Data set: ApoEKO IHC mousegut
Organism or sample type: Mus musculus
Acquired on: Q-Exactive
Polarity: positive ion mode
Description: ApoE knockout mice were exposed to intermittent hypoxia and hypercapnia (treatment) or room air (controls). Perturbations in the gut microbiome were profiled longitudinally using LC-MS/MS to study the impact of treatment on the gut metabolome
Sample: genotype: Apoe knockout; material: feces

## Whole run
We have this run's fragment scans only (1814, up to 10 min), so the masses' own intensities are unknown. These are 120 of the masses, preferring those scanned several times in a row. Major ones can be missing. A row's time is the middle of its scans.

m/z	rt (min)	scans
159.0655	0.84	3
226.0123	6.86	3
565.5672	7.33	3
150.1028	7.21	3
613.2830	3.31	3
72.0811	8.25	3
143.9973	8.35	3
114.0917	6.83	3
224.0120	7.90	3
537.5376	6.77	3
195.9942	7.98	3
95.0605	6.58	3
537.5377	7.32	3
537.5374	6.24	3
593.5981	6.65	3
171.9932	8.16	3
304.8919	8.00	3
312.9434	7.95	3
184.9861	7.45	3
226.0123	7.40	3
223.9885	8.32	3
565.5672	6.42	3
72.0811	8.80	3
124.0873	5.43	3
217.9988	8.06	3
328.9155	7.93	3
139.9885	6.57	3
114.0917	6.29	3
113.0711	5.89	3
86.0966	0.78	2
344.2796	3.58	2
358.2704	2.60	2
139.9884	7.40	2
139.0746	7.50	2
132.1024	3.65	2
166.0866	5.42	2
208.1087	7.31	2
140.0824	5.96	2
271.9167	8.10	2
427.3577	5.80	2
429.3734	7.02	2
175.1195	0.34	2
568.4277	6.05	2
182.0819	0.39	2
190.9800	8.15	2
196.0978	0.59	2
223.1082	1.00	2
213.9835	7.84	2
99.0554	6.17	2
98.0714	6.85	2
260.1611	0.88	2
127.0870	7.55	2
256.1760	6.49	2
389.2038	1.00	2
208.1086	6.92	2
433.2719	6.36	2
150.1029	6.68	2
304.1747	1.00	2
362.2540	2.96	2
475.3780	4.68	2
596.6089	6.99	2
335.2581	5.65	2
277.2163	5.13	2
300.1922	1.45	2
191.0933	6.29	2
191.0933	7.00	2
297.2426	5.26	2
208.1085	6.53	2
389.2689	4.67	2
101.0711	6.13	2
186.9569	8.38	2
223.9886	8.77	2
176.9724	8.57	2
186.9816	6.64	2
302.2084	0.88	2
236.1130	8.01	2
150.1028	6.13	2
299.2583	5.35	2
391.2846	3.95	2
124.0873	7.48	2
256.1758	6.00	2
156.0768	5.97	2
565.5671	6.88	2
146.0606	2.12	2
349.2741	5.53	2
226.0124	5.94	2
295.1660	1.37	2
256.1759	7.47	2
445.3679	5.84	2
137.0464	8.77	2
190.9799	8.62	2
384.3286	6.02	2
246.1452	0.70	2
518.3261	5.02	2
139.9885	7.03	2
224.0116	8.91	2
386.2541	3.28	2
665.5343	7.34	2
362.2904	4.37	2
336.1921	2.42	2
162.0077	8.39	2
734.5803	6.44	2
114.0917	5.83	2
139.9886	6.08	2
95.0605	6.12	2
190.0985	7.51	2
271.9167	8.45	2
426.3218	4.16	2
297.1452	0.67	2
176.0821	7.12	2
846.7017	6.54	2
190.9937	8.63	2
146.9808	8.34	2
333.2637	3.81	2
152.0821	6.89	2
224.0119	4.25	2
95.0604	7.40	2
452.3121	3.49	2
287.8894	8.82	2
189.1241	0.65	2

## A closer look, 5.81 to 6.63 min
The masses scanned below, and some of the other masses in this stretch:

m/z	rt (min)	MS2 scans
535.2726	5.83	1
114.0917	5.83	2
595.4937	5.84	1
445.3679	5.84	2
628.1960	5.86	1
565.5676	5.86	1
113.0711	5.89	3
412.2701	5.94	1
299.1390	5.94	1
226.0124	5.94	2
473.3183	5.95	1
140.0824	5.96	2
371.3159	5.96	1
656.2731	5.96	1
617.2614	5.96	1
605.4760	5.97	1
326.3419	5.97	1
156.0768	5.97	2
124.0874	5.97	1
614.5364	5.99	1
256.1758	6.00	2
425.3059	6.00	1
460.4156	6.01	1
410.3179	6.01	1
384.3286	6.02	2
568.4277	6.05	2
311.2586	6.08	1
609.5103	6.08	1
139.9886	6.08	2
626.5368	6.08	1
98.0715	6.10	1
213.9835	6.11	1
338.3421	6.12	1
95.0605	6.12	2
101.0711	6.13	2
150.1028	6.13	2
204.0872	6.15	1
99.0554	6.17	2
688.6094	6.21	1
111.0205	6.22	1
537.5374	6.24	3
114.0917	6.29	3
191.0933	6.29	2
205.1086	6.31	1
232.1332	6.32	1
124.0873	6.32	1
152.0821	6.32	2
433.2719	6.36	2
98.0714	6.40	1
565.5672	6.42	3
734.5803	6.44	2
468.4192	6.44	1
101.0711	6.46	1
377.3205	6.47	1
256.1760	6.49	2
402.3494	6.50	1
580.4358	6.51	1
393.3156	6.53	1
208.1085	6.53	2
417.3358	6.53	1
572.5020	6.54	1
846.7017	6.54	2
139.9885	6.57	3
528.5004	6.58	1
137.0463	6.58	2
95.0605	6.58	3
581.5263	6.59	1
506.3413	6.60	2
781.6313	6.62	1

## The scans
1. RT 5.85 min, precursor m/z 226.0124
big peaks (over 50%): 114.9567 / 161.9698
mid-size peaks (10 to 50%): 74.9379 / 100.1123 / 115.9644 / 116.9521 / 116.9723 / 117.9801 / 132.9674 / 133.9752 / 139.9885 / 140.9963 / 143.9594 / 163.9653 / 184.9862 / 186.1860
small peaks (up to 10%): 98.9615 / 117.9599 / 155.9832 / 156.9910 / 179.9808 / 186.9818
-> Likely inorganic or metal-containing ion. (p = 0.80)

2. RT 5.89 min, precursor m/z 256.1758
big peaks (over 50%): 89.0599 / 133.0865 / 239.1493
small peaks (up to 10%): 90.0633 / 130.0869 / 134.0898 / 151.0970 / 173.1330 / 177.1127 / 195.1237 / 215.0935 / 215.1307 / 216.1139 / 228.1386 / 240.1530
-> Likely pentaethylene glycol, OCCOCCOCCOCCOCCO (C10H22O6, [M+NH4]+). (p = 0.89).
Ranked candidates for C10H22O6 [M+NH4]+: pentaethylene glycol, OCCOCCOCCOCCOCCO (0.89); not listed (0.11)
Peak formulas, by exact mass: 89.0599 C4H9O2+ (*CCOCCO); 133.0865 C6H13O3+ (*CCOCCOCCO); 151.0970 C6H15O4+ (*OCCOCCOCCO); 177.1127 C8H17O4+ (*CCOCCOCCOCCO); 195.1237 C8H19O5+ (*OCCOCCOCCOCCO); 239.1493 C10H23O6+ (NH3 lost)

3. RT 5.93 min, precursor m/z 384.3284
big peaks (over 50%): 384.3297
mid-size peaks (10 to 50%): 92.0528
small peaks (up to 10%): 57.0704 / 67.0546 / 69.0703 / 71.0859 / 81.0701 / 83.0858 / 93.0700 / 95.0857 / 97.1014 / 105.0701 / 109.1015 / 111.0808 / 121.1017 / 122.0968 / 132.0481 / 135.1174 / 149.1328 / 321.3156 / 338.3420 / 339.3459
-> Fragments with one fitting formula: 149.1328 C11H17+, 135.1174 C10H15+, 122.0968 C8H12N+, 121.1017 C9H13+, 111.0808 C7H11O+, 109.1015 C8H13+, 105.0701 C8H9+, 97.1014 C7H13+, 95.0857 C7H11+, 93.0700 C7H9+, 83.0858 C6H11+, 81.0701 C6H9+, 71.0859 C5H11+, 69.0703 C5H9+, 67.0546 C5H7+, 57.0704 C4H9+. No formula scored well. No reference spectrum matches.

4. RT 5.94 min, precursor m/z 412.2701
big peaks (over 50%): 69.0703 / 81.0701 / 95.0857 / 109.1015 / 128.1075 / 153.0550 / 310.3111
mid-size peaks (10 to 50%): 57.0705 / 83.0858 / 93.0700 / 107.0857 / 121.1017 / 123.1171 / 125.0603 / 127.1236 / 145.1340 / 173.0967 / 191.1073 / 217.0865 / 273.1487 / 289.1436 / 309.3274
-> Ion formula probably C22H38NO6+. (p = 0.61).
Peak formulas, by exact mass: 57.0705 C4H9+; 69.0703 C5H9+; 81.0701 C6H9+; 83.0858 C6H11+; 93.0700 C7H9+; 95.0857 C7H11+; 107.0857 C8H11+; 109.1015 C8H13+; 121.1017 C9H13+; 123.1171 C9H15+; 125.0603 C7H9O2+; 128.1075 C7H14NO+; 153.0550 C8H9O3+; 173.0967 C12H13O+; 191.1073 C12H15O2+; 217.0865 C13H13O3+

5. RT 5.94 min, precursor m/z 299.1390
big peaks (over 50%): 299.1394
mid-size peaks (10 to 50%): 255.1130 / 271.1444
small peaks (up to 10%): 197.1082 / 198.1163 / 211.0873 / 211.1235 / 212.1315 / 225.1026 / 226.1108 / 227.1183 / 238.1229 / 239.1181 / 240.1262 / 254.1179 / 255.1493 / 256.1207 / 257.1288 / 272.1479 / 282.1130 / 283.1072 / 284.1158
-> Ion formula probably C17H19N2O3+. (p = 0.52).
Peak formulas, by exact mass: 197.1082 C13H13N2+ (C4H6O3 lost); 198.1163 C13H14N2+•; 211.0873 C13H11N2O+ (C4H8O2 lost); 211.1235 C14H15N2+ (C3H4O3 lost); 212.1315 C14H16N2+•; 225.1026 C14H13N2O+ (C3H6O2 lost); 226.1108 C14H14N2O+•; 227.1183 C14H15N2O+ (C3H4O2 lost); 238.1229 C16H16NO+ (CH3NO2 lost); 239.1181 C15H15N2O+ (C2H4O2 lost); 240.1262 C15H16N2O+•; 254.1179 C16H16NO2+ (CH3NO lost); 255.1130 C15H15N2O2+ (C2H4O lost); 255.1493 C16H19N2O+ (CO2 lost); 257.1288 C15H17N2O2+ (C2H2O lost); 271.1444 C16H19N2O2+ (CO lost); 282.1130 C17H16NO3+ (NH3 lost); 284.1158 C16H16N2O3+•; 299.1394 C17H19N2O3+ (precursor)

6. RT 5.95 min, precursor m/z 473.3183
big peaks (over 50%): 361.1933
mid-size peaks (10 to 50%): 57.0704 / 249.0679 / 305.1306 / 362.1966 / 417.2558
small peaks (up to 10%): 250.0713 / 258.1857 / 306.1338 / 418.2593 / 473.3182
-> Ion C29H46O3P+, likely [M+H]+ of C29H45O3P; structure open. (p = 0.94). Class: Benzene and substituted derivatives.
Ranked candidates for C29H45O3P [M+H]+: CC(C)(C)c1ccc(OP(C)(=O)Oc2ccc(C(C)(C)C)cc2C(C)(C)C)c(C(C)(C)C)c1 (0.25); bis(2,4-ditert-butylphenyl) methyl phosphite, COP(Oc1ccc(C(C)(C)C)cc1C(C)(C)C)Oc1ccc(C(C)(C)C)cc1C(C)(C)C (0.14); Cc1cc(C(C)(C)C)c(OP(O)Oc2ccc(C(C)(C)C)cc2C(C)(C)C)c(C(C)(C)C)c1 (0.11); not listed (0.50)
Peak formulas, by exact mass: 57.0704 C4H9+; 249.0679 C13H14O3P+; 305.1306 C17H22O3P+ (C12H24 lost); 361.1933 C21H30O3P+ (C8H16 lost); 417.2558 C25H38O3P+ (C4H8 lost); 473.3182 C29H46O3P+ (precursor)

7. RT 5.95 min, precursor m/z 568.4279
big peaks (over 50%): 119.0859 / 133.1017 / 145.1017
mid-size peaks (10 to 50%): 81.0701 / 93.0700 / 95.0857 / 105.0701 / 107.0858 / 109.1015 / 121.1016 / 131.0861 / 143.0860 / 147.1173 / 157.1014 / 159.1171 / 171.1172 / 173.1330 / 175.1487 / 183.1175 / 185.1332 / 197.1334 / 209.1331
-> Fragments with one fitting formula: 173.1330 C13H17+, 171.1172 C13H15+, 159.1171 C12H15+, 157.1014 C12H13+, 147.1173 C11H15+, 145.1017 C11H13+, 143.0860 C11H11+, 133.1017 C10H13+, 131.0861 C10H11+, 121.1016 C9H13+, 119.0859 C9H11+, 109.1015 C8H13+, 107.0858 C8H11+, 105.0701 C8H9+, 95.0857 C7H11+, 93.0700 C7H9+, 81.0701 C6H9+. Tentative formulas, best first: C36H59NO2P+ 0.16. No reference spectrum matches.

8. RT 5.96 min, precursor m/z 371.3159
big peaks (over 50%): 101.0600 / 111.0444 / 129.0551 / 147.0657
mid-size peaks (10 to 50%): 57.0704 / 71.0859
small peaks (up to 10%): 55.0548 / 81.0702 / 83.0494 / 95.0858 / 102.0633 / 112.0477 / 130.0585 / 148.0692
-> [M+H]+, C22H42O4, C(C)C(CCCC)COC(=O)CCCCC(=O)OCC(CC)CCCC, Di(2-ethylhexyl) adipate [level 2] Isomers are not excluded.
Peak formulas, by exact mass: 55.0548 C4H7+; 57.0704 C4H9+ (*CCCC); 71.0859 C5H11+; 83.0494 C5H7O+; 101.0600 C5H9O2+; 111.0444 C6H7O2+; 129.0551 C6H9O3+; 147.0657 C6H11O4+

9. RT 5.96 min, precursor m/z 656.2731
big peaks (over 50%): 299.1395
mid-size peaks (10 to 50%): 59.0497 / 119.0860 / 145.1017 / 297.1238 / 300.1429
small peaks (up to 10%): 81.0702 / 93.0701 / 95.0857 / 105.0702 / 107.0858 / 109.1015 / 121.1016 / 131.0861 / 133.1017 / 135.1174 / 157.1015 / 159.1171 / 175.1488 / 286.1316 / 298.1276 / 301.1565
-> Fragments with one fitting formula: 159.1171 C12H15+, 157.1015 C12H13+, 145.1017 C11H13+, 135.1174 C10H15+, 133.1017 C10H13+, 131.0861 C10H11+, 121.1016 C9H13+, 119.0860 C9H11+, 109.1015 C8H13+, 107.0858 C8H11+, 105.0702 C8H9+, 95.0857 C7H11+, 93.0701 C7H9+, 81.0702 C6H9+, 59.0497 C3H7O+. No formula scored well. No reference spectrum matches.

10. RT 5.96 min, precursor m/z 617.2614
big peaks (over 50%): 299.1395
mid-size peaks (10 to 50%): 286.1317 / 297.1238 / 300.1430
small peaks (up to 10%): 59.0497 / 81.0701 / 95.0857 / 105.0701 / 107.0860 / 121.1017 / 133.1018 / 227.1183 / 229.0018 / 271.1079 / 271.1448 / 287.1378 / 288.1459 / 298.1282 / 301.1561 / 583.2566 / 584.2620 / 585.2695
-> Ion formula probably C33H37N4O8+. (p = 0.70).
Peak formulas, by exact mass: 286.1317 C16H18N2O3+•; 297.1238 C17H17N2O3+; 299.1395 C17H19N2O3+; 301.1561 C17H21N2O3+

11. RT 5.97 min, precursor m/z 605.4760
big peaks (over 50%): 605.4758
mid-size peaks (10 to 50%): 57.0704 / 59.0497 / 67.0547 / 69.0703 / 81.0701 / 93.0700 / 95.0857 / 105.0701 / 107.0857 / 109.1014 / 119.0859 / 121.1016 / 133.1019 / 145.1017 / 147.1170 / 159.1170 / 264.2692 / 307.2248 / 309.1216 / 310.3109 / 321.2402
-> Ion formula probably C35H66NaO6+. Another ion of the same compound would help confirm this. (p = 0.77).
Peak formulas, by exact mass: 57.0704 C4H9+; 59.0497 C3H7O+; 67.0547 C5H7+; 69.0703 C5H9+; 81.0701 C6H9+; 93.0700 C7H9+; 95.0857 C7H11+; 105.0701 C8H9+; 107.0857 C8H11+; 109.1014 C8H13+; 119.0859 C9H11+; 121.1016 C9H13+; 133.1019 C10H13+; 145.1017 C11H13+; 147.1170 C11H15+; 159.1170 C12H15+; 307.2248 C17H32NaO3+; 321.2402 C18H34NaO3+; 605.4758 C35H66NaO6+ (precursor)

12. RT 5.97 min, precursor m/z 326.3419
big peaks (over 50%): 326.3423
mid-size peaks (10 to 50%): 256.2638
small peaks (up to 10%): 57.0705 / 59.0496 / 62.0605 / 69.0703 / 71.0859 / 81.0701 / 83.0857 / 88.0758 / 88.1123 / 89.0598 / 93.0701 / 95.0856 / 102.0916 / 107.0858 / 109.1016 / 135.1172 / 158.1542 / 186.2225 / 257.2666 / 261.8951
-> C21H43NO, [M+H]+: amylamine-C16:0 or an isomer (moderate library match). CCCCCCCCCCCCCCCC(=O)NCCCCC Branching and double-bond position are not determined by this spectrum.
Peak formulas, by exact mass: 57.0705 C4H9+; 69.0703 C5H9+; 71.0859 C5H11+; 81.0701 C6H9+; 83.0857 C6H11+; 88.0758 C4H10NO+; 88.1123 C5H14N+; 95.0856 C7H11+; 102.0916 C5H12NO+; 107.0858 C8H11+; 109.1016 C8H13+; 135.1172 C10H15+; 158.1542 C9H20NO+ (C12H24 lost); 256.2638 C16H34NO+ (C5H10 lost); 326.3423 C21H44NO+ (precursor)

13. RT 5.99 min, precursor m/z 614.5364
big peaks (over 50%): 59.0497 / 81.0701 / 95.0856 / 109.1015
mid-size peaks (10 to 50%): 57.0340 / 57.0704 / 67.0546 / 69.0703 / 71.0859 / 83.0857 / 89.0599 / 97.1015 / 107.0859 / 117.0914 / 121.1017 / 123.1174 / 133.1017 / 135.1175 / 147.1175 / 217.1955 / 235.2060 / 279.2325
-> Ion C36H72NO6+, likely [M+NH4]+ of C36H68O6; structure open. (p = 0.89).
Peak formulas, by exact mass: 57.0340 C3H5O+; 57.0704 C4H9+; 59.0497 C3H7O+; 67.0546 C5H7+; 69.0703 C5H9+; 71.0859 C5H11+; 81.0701 C6H9+; 83.0857 C6H11+; 95.0856 C7H11+; 97.1015 C7H13+; 107.0859 C8H11+; 109.1015 C8H13+; 117.0914 C6H13O2+; 121.1017 C9H13+; 123.1174 C9H15+; 133.1017 C10H13+; 135.1175 C10H15+; 147.1175 C11H15+; 217.1955 C16H25+; 235.2060 C16H27O+; 279.2325 C18H31O2+

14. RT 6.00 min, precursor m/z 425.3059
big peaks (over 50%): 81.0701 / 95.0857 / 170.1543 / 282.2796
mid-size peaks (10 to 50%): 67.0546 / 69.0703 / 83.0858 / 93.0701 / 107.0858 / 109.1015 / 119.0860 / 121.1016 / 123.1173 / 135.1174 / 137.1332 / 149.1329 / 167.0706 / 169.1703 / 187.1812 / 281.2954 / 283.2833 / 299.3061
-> Ion C28H41O3+, likely [M+H]+ of C28H40O3; structure open. A better scan would help confirm this. (p = 0.81).
Ranked candidates for C28H40O3 [M+H]+: COC1=CC(=O)C(C)=C(CC=C(C)CCC=C(C)CCC=C(C)CCC=C(C)C)C1=O (0.36); COC1=CC(=O)C(CC=C(C)CCC=C(C)CCC=C(C)CCC=C(C)C)=C(C)C1=O (in silico) (0.03); not listed (0.61)
Peak formulas, by exact mass: 67.0546 C5H7+; 69.0703 C5H9+; 81.0701 C6H9+; 83.0858 C6H11+; 93.0701 C7H9+; 95.0857 C7H11+; 107.0858 C8H11+; 109.1015 C8H13+; 119.0860 C9H11+; 121.1016 C9H13+; 123.1173 C9H15+; 135.1174 C10H15+; 137.1332 C10H17+; 149.1329 C11H17+; 167.0706 C9H11O3+

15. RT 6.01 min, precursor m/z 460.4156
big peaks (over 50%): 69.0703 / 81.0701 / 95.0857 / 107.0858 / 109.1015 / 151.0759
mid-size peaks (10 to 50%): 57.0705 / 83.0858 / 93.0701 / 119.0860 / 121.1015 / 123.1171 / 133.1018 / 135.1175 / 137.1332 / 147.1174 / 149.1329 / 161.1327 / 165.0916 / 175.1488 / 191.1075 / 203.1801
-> Ion C30H54NO2+, likely [M+NH4]+ of C30H50O2; structure open. (p = 0.93).
Ranked candidates for C30H50O2 [M+NH4]+: diepoxysqualene, CC(=CCCC=C(C)CCC=C(C)CCC1OC1(C)C)CCC=C(C)CCC1OC1(C)C (0.20); CC(=CCCC=C(C)CCC1OC1(C)C)CCC=C(C)CCC=C(C)CCC1OC1(C)C (0.03); not listed (0.77)
Peak formulas, by exact mass: 57.0705 C4H9+; 69.0703 C5H9+; 81.0701 C6H9+; 83.0858 C6H11+; 93.0701 C7H9+; 95.0857 C7H11+; 107.0858 C8H11+; 109.1015 C8H13+; 119.0860 C9H11+; 121.1015 C9H13+; 123.1171 C9H15+; 133.1018 C10H13+; 135.1175 C10H15+; 137.1332 C10H17+; 147.1174 C11H15+; 149.1329 C11H17+; 151.0759 C9H11O2+; 161.1327 C12H17+; 165.0916 C10H13O2+; 175.1488 C13H19+; 191.1075 C12H15O2+; 203.1801 C15H23+

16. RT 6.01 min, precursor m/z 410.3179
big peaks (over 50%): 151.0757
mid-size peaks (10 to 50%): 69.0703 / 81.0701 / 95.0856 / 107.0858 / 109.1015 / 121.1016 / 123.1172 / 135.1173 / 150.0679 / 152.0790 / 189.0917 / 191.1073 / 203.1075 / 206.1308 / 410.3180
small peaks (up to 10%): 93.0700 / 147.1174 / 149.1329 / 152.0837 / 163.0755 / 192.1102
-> Level 4: C28H42O2+.
Peak formulas, by exact mass: 69.0703 C5H9+; 81.0701 C6H9+; 93.0700 C7H9+; 95.0856 C7H11+; 107.0858 C8H11+; 109.1015 C8H13+; 121.1016 C9H13+; 123.1172 C9H15+; 135.1173 C10H15+; 147.1174 C11H15+; 149.1329 C11H17+; 150.0679 C9H10O2+•; 151.0757 C9H11O2+; 163.0755 C10H11O2+; 189.0917 C12H13O2+; 191.1073 C12H15O2+; 203.1075 C13H15O2+; 206.1308 C13H18O2+•; 410.3180 C28H42O2+ (precursor)

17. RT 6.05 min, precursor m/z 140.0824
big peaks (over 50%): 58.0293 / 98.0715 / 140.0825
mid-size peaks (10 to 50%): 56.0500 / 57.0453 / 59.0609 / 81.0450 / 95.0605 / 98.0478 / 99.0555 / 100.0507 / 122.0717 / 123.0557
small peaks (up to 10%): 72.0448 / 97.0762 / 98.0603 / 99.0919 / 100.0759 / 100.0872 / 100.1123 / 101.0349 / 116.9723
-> Composition C6H10N3O+; not identified further. (p = 0.96).
Peak formulas, by exact mass: 56.0500 C3H6N+ (C3H4N2O lost); 57.0453 C2H5N2+ (C4H5NO lost); 58.0293 C2H4NO+ (C4H6N2 lost); 59.0609 C2H7N2+ (C4H3NO lost); 72.0448 C3H6NO+ (C3H4N2 lost); 81.0450 C4H5N2+ (C2H5NO lost); 95.0605 C5H7N2+ (CH3NO lost); 97.0762 C5H9N2+ (HNCO lost); 98.0603 C5H8NO+ (CH2N2 lost); 98.0715 C4H8N3+ (C2H2O lost); 99.0555 C4H7N2O+ (C2H3N lost); 100.0507 C3H6N3O+ (C3H4 lost); 100.0759 C5H10NO+ (CN2 lost); 122.0717 C6H8N3+ (H2O lost); 123.0557 C6H7N2O+ (NH3 lost); 140.0825 C6H10N3O+ (precursor)

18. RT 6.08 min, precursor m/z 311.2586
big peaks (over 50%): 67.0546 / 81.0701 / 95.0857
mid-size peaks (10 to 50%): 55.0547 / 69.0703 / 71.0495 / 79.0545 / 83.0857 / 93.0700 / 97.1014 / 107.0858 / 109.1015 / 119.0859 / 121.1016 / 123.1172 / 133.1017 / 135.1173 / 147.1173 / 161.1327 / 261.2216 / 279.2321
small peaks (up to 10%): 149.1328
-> Composition C19H35O3+; not identified further. (p = 1.00).
Peak formulas, by exact mass: 55.0547 C4H7+; 67.0546 C5H7+; 69.0703 C5H9+; 71.0495 C4H7O+; 79.0545 C6H7+; 81.0701 C6H9+; 83.0857 C6H11+; 93.0700 C7H9+; 95.0857 C7H11+; 97.1014 C7H13+; 107.0858 C8H11+; 109.1015 C8H13+; 119.0859 C9H11+; 121.1016 C9H13+ (C10H22O3 lost); 123.1172 C9H15+ (C10H20O3 lost); 133.1017 C10H13+; 135.1173 C10H15+ (C9H20O3 lost); 147.1173 C11H15+; 149.1328 C11H17+ (C8H18O3 lost); 161.1327 C12H17+; 261.2216 C18H29O+; 279.2321 C18H31O2+ (CH4O lost)

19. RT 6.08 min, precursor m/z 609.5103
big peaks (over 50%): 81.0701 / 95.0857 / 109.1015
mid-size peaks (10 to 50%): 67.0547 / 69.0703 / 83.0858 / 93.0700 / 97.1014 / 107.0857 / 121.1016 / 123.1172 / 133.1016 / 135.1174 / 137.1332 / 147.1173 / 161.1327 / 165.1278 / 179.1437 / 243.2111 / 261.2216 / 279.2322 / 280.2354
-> Ion formula probably C37H69O6+. (p = 0.74).
Peak formulas, by exact mass: 67.0547 C5H7+; 69.0703 C5H9+; 81.0701 C6H9+; 83.0858 C6H11+; 93.0700 C7H9+; 95.0857 C7H11+; 97.1014 C7H13+; 107.0857 C8H11+; 109.1015 C8H13+; 121.1016 C9H13+; 123.1172 C9H15+; 133.1016 C10H13+; 135.1174 C10H15+; 137.1332 C10H17+; 147.1173 C11H15+; 161.1327 C12H17+; 165.1278 C11H17O+; 179.1437 C12H19O+; 243.2111 C18H27+; 261.2216 C18H29O+; 279.2322 C18H31O2+

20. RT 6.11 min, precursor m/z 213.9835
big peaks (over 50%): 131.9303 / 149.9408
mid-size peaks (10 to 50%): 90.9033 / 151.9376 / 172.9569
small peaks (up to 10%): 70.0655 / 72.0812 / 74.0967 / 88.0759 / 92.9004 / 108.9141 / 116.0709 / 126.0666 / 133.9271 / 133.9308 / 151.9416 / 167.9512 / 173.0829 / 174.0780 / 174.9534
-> Likely inorganic or metal-containing ion. (p = 0.80)

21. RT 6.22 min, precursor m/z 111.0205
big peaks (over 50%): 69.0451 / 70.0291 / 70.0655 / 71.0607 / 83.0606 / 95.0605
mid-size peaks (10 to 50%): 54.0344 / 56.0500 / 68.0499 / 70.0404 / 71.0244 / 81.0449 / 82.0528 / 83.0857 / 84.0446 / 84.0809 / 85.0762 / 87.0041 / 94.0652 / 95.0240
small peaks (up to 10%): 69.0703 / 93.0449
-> Fragments with one fitting formula: 95.0240 C4H3N2O+, 71.0244 C2H3N2O+. No formula scored well. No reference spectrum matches.

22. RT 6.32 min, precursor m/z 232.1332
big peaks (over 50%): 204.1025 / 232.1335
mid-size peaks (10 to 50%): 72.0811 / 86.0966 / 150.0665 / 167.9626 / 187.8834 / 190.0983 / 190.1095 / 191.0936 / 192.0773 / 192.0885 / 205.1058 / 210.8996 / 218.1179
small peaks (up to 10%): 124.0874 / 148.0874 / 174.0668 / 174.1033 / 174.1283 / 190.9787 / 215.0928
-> Ion C14H18NO2+, likely [M+H]+ of C14H17NO2; structure open. (p = 0.75).
Peak formulas, by exact mass: 72.0811 C4H10N+ (C10H8O2 lost); 86.0966 C5H12N+ (C9H6O2 lost); 174.1283 C12H16N+ (C2H2O2 lost); 204.1025 C12H14NO2+ (C2H4 lost); 218.1179 C13H16NO2+ (CH2 lost); 232.1335 C14H18NO2+ (precursor)

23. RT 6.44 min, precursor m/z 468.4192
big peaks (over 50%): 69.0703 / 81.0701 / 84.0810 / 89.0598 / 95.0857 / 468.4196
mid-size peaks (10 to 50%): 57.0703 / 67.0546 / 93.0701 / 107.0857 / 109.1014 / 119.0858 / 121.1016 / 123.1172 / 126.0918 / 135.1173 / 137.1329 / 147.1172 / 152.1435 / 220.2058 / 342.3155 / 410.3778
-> Ion C32H54NO+, likely [M+H]+ of C32H53NO; structure open. (p = 0.83).
Peak formulas, by exact mass: 57.0703 C4H9+; 67.0546 C5H7+; 69.0703 C5H9+; 81.0701 C6H9+; 84.0810 C5H10N+; 93.0701 C7H9+; 95.0857 C7H11+; 107.0857 C8H11+; 109.1014 C8H13+; 119.0858 C9H11+; 121.1016 C9H13+; 123.1172 C9H15+; 126.0918 C7H12NO+; 135.1173 C10H15+; 137.1329 C10H17+; 147.1172 C11H15+; 152.1435 C10H18N+; 220.2058 C15H26N+; 342.3155 C24H40N+ (C8H14O lost); 410.3778 C29H48N+ (C3H6O lost); 468.4196 C32H54NO+ (precursor)

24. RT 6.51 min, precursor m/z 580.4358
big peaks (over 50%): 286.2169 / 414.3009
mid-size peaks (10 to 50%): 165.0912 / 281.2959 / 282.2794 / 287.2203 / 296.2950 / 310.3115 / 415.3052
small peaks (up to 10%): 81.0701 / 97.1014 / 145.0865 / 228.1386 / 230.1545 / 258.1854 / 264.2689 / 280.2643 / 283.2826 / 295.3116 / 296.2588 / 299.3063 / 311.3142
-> Fragments with one fitting formula: 145.0865 C7H13O3+, 97.1014 C7H13+, 81.0701 C6H9+. No formula scored well. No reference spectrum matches.

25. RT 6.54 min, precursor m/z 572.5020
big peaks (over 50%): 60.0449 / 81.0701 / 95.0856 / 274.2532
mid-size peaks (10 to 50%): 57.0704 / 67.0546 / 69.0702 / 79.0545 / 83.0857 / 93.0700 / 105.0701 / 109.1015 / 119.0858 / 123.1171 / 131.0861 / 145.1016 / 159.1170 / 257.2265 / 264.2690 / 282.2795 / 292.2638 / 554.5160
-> Ion formula probably C37H66NO3+. (p = 0.78).
Peak formulas, by exact mass: 57.0704 C4H9+; 60.0449 C2H6NO+; 67.0546 C5H7+; 69.0702 C5H9+; 79.0545 C6H7+; 81.0701 C6H9+; 83.0857 C6H11+; 93.0700 C7H9+; 95.0856 C7H11+; 105.0701 C8H9+; 109.1015 C8H13+; 119.0858 C9H11+; 123.1171 C9H15+; 131.0861 C10H11+; 145.1016 C11H13+; 159.1170 C12H15+; 257.2265 C19H29+; 264.2690 C18H34N+; 274.2532 C19H32N+; 282.2795 C18H36NO+; 292.2638 C19H34NO+

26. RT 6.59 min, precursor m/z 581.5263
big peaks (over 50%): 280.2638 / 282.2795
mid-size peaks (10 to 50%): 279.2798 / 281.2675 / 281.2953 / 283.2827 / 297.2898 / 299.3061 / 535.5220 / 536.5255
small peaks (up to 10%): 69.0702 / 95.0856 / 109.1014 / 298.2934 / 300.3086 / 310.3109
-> Ion formula probably C35H69N2O4+. A better scan would help confirm this. (p = 0.70).
Peak formulas, by exact mass: 95.0856 C7H11+; 279.2798 C18H35N2+; 280.2638 C18H34NO+; 281.2953 C18H37N2+; 282.2795 C18H36NO+; 297.2898 C18H37N2O+; 299.3061 C18H39N2O+; 535.5220 C34H67N2O2+ (CH2O2 lost)

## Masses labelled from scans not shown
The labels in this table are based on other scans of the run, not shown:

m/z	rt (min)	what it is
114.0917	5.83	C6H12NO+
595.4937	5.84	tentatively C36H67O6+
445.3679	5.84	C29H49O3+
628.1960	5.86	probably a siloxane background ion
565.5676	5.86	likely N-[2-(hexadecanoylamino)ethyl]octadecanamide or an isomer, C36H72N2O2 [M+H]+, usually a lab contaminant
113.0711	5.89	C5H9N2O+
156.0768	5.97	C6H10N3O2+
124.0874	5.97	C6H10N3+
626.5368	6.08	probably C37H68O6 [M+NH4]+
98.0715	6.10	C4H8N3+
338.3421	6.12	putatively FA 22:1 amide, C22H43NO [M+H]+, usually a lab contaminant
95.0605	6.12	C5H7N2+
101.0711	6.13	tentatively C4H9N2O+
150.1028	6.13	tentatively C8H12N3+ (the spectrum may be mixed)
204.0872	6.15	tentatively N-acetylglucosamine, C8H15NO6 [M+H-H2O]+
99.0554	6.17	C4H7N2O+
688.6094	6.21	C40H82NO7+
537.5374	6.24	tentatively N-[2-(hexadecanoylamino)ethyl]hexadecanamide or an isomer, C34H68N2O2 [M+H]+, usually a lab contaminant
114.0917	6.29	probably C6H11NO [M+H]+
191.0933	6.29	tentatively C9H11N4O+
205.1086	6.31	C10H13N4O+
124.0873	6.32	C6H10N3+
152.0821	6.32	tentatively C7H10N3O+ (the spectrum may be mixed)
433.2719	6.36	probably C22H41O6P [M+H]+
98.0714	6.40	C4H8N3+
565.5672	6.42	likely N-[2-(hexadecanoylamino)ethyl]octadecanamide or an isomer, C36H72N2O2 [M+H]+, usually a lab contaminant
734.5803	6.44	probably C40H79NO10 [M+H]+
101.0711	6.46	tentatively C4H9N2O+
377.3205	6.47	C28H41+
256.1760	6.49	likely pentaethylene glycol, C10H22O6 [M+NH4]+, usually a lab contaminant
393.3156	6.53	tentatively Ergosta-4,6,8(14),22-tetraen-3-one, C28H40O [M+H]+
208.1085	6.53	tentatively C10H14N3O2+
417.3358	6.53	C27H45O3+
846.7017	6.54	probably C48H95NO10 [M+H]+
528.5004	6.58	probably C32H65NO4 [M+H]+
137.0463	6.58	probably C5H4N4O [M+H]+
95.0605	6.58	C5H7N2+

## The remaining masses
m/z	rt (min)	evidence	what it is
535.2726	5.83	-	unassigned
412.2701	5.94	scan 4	tentatively C22H38NO6+
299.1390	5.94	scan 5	tentatively C17H19N2O3+
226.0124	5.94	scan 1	probably an inorganic or metal-containing ion
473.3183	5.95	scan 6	probably C29H45O3P [M+H]+
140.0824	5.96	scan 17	C6H10N3O+
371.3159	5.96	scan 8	putatively Di(2-ethylhexyl) adipate, C22H42O4 [M+H]+, usually a lab contaminant
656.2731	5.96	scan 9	unassigned
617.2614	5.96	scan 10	tentatively C33H37N4O8+
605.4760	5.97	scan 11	tentatively C35H66NaO6+
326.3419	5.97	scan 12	tentatively amylamine-C16:0 or an isomer, C21H43NO [M+H]+, usually a lab contaminant
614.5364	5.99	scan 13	probably C36H68O6 [M+NH4]+
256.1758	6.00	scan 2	likely pentaethylene glycol, C10H22O6 [M+NH4]+, usually a lab contaminant
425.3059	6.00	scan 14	probably C28H40O3 [M+H]+
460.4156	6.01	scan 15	probably C30H50O2 [M+NH4]+
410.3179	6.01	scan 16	C28H42O2+
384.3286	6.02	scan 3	unassigned
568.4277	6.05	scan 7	unassigned
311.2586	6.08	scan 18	C19H35O3+
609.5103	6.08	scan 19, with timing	probably [M+H]+ of the molecule that gives 626.5368 (C37H68O6)
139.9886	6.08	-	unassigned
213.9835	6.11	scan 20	probably an inorganic or metal-containing ion
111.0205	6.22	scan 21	unassigned
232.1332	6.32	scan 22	probably C14H17NO2 [M+H]+
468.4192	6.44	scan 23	probably C32H53NO [M+H]+
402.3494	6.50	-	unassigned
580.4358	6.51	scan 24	unassigned
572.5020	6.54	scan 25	tentatively C37H66NO3+
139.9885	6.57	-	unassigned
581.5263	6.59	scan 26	tentatively C35H69N2O4+
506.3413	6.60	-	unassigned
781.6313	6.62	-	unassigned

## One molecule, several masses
- At 6.08 min, 2 masses probably come from one molecule, C37H68O6: 626.5368 [M+NH4]+ and 609.5103 [M+H]+.